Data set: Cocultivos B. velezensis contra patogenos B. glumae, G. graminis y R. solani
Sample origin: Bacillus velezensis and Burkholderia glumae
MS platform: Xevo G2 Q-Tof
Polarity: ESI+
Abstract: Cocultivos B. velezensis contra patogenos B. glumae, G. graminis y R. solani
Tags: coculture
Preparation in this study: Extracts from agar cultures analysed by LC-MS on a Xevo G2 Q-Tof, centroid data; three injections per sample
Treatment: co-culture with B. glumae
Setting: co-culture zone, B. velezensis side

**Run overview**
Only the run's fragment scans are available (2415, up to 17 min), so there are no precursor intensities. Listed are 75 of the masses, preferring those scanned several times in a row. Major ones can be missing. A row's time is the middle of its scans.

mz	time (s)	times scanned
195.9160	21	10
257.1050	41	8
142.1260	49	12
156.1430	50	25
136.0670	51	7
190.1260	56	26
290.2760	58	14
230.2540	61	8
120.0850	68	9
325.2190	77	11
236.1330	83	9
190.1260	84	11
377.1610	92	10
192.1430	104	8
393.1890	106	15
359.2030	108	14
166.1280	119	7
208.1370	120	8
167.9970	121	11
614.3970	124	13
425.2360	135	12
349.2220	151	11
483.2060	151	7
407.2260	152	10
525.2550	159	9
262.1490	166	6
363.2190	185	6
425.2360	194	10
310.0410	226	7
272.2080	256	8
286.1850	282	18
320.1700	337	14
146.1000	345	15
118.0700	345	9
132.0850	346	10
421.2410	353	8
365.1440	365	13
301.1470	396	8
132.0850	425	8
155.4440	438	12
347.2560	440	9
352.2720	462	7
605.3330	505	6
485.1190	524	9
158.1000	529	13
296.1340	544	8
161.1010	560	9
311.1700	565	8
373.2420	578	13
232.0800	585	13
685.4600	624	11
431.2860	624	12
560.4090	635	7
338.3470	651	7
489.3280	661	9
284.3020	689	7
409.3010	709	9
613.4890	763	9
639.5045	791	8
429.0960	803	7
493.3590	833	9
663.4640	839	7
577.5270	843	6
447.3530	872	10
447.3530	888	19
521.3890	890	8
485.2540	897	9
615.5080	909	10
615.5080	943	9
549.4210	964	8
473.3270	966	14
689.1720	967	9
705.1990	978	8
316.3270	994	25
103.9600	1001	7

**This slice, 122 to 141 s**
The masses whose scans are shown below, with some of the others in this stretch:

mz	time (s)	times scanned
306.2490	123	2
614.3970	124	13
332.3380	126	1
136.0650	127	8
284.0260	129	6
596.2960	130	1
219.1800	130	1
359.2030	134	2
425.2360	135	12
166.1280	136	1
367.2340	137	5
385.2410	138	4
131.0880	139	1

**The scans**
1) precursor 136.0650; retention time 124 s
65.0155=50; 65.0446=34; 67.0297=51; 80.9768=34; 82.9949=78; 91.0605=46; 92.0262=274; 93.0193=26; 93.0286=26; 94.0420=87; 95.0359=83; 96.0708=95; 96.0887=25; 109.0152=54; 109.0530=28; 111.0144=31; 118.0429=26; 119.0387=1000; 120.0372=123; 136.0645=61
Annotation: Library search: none. No formula scored well. Neutral losses: NH3 to 119.0387. Small ions: 67.0297 C3H3N2+.

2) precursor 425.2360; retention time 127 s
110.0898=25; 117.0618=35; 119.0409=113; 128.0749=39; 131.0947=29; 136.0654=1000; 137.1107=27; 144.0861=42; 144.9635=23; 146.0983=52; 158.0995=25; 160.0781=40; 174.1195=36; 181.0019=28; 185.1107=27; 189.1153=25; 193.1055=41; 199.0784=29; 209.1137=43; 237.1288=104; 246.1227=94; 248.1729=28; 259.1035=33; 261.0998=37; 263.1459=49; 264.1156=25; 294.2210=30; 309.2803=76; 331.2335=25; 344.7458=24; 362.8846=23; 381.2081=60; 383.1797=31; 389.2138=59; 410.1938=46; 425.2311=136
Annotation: Best ion formula, uncertain: C26H33O5+. This scan alone may not settle the call. Much of the strong signal is not assigned to this ion.

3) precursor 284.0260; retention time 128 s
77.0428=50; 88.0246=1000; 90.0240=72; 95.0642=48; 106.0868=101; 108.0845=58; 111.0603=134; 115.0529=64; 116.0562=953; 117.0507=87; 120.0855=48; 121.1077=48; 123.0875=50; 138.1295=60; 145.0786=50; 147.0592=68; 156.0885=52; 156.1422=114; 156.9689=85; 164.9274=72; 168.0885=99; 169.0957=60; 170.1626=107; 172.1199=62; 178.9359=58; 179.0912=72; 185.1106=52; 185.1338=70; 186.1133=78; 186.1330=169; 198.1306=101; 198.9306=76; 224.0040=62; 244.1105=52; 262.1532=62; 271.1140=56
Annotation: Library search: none. No formula scored well.

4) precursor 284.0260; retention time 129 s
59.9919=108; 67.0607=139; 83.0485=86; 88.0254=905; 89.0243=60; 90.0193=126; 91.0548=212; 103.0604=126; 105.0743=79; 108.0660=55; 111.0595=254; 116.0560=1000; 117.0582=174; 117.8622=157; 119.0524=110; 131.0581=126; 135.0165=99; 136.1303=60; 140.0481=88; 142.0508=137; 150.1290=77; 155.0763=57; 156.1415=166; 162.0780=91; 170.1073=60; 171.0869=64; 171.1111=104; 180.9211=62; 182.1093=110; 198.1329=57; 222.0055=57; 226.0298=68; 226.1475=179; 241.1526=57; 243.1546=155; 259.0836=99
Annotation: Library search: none. No formula scored well.

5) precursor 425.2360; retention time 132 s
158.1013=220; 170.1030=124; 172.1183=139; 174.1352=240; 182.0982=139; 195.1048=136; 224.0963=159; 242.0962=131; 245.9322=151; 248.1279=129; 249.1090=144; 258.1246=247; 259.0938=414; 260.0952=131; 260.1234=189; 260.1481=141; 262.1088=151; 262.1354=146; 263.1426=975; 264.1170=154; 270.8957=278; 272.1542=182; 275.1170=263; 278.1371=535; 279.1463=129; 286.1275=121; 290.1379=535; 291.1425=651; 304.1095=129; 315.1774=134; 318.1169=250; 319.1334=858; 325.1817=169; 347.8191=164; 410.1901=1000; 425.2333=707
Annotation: Best ion formula, uncertain: C26H33O5+. This scan alone may not settle the call. Much of the strong signal is not assigned to this ion.

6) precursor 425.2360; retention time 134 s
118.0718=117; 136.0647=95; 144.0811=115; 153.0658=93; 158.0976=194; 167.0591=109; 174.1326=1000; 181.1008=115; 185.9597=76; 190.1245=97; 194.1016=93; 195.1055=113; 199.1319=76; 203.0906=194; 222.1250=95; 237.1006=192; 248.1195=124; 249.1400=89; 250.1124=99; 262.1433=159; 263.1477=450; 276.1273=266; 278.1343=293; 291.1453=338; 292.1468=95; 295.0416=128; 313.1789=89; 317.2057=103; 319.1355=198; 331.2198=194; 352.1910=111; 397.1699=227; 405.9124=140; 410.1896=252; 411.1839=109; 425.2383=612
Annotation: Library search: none. No formula scored well. Small ions: 158.0976 C11H12N+, 144.0811 C10H10N+.

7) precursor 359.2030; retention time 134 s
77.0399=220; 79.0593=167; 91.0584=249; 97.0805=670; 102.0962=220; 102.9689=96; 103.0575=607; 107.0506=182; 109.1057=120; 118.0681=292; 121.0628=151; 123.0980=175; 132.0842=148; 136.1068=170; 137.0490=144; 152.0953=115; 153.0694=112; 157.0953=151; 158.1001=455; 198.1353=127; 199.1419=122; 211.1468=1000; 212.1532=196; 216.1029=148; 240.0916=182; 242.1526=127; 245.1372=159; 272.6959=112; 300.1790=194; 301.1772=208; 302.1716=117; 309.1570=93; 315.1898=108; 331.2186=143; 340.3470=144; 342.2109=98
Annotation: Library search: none. No formula scored well. Small ions: 107.0506 C7H7O+, 77.0399 C6H5+.

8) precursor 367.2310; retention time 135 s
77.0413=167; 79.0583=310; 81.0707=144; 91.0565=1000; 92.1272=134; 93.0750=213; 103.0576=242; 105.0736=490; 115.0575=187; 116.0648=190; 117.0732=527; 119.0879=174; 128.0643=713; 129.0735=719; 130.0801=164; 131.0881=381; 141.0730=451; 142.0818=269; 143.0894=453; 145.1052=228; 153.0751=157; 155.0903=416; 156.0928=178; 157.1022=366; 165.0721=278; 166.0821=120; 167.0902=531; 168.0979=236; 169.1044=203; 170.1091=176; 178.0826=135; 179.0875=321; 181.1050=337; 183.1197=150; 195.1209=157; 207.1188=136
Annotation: Best ion formula, uncertain: C24H31O3+. Much of the strong signal is not assigned to this ion.

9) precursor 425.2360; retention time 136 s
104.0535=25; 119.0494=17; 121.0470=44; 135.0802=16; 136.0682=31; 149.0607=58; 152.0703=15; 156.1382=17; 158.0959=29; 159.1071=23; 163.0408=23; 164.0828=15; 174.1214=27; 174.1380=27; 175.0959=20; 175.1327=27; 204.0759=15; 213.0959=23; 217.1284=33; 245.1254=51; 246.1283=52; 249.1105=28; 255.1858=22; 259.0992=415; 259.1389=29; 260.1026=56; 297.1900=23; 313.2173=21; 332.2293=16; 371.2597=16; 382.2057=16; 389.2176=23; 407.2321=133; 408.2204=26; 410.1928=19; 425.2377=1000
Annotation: Best ion formula, uncertain: C26H33O5+. Estimated probability 0.81.
Peak formulas, by exact mass:
- 119.0494 C8H7O+
- 149.0607 C9H9O2+
- 163.0408 C9H7O3+
- 259.0992 C15H15O4+
- 313.2173 C21H29O2+
- 425.2377 precursor

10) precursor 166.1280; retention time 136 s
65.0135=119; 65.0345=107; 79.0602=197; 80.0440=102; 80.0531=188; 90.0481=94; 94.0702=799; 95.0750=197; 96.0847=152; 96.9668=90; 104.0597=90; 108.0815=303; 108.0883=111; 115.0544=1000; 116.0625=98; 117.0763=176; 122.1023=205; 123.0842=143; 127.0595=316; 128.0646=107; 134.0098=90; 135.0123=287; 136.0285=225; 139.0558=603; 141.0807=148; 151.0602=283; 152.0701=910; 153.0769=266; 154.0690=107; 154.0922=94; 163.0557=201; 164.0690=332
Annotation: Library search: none. No formula scored well.

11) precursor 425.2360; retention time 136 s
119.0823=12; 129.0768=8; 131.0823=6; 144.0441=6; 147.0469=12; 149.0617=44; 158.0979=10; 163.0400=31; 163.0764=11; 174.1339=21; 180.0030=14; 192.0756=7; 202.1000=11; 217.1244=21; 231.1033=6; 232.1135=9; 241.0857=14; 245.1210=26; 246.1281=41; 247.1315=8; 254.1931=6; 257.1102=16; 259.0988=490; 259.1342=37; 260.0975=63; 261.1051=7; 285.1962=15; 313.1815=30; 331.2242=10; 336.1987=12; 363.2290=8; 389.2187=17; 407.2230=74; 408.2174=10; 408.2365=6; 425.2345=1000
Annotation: Best ion formula, uncertain: C26H33O5+. This scan alone may not settle the call. Estimated probability 0.82.
Peak formulas, by exact mass:
- 149.0617 C9H9O2+
- 163.0400 C9H7O3+
- 217.1244 C14H17O2+
- 259.0988 C15H15O4+
- 259.1342 C16H19O3+
- 313.1815 C20H25O3+
- 407.2230 C26H31O4+ (loss of H2O)
- 425.2345 precursor

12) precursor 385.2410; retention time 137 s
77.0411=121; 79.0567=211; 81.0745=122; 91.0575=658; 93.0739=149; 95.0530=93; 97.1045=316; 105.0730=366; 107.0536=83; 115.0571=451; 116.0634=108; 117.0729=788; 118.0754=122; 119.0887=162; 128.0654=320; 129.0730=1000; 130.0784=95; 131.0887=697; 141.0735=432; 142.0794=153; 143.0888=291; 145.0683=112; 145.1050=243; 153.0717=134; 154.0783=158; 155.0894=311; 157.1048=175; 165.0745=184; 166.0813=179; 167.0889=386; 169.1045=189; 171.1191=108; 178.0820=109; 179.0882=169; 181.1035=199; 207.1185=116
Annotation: C24H33O4+; most likely C24H32O4 as [M+H]+. No structure assigned. Much of the strong signal is not assigned to this ion.

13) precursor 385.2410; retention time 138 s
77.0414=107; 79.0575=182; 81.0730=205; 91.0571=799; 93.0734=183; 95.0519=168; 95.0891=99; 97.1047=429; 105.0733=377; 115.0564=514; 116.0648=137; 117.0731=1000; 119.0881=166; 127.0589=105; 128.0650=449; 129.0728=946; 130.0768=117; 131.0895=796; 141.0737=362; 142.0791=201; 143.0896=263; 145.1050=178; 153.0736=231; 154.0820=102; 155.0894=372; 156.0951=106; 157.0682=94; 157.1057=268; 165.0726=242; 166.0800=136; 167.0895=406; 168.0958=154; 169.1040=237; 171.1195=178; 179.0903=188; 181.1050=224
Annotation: C24H33O4+; most likely C24H32O4 as [M+H]+. No structure assigned. Much of the strong signal is not assigned to this ion.

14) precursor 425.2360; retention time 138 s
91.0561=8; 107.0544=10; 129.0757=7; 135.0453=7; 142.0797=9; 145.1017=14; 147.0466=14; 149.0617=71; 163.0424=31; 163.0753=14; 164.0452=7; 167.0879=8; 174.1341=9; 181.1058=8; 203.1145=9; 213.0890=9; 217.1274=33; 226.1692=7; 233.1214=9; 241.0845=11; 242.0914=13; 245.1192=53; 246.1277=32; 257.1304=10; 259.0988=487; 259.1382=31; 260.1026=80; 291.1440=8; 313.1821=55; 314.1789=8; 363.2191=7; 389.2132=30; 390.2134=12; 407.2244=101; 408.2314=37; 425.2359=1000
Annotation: Best ion formula, uncertain: C26H33O5+. Estimated probability 0.51.
Peak formulas, by exact mass:
- 149.0617 C9H9O2+
- 245.1192 C15H17O3+
- 259.0988 C15H15O4+
- 313.1821 C20H25O3+
- 389.2132 C26H29O3+ (loss of 2 H2O)
- 407.2244 C26H31O4+ (loss of H2O)
- 425.2359 precursor

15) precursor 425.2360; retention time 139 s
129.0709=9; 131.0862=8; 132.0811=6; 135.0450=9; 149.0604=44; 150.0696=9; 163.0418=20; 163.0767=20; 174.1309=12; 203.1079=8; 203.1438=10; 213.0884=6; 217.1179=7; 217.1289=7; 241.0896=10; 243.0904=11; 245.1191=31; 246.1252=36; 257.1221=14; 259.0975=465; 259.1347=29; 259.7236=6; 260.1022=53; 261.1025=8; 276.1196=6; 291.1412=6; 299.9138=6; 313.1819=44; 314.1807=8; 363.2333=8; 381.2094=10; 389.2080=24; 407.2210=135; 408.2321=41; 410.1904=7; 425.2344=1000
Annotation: Best ion formula, uncertain: C26H33O5+. Estimated probability 0.51.
Peak formulas, by exact mass:
- 149.0604 C9H9O2+
- 163.0767 C10H11O2+
- 245.1191 C15H17O3+
- 259.0975 C15H15O4+
- 259.1347 C16H19O3+
- 313.1819 C20H25O3+
- 425.2344 precursor

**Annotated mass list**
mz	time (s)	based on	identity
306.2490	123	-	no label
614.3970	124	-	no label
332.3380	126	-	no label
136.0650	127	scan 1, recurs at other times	no label (perhaps background, or a peak's tail)
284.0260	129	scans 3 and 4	no label
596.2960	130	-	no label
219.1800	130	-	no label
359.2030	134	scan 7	no label
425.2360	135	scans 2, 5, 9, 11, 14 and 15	tentatively C26H33O5+ (the spectrum may be mixed)
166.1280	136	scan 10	no label
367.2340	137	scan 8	tentatively C24H31O3+ (the spectrum may be mixed)
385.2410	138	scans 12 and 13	probably C24H32O4 [M+H]+ (the spectrum may be mixed)
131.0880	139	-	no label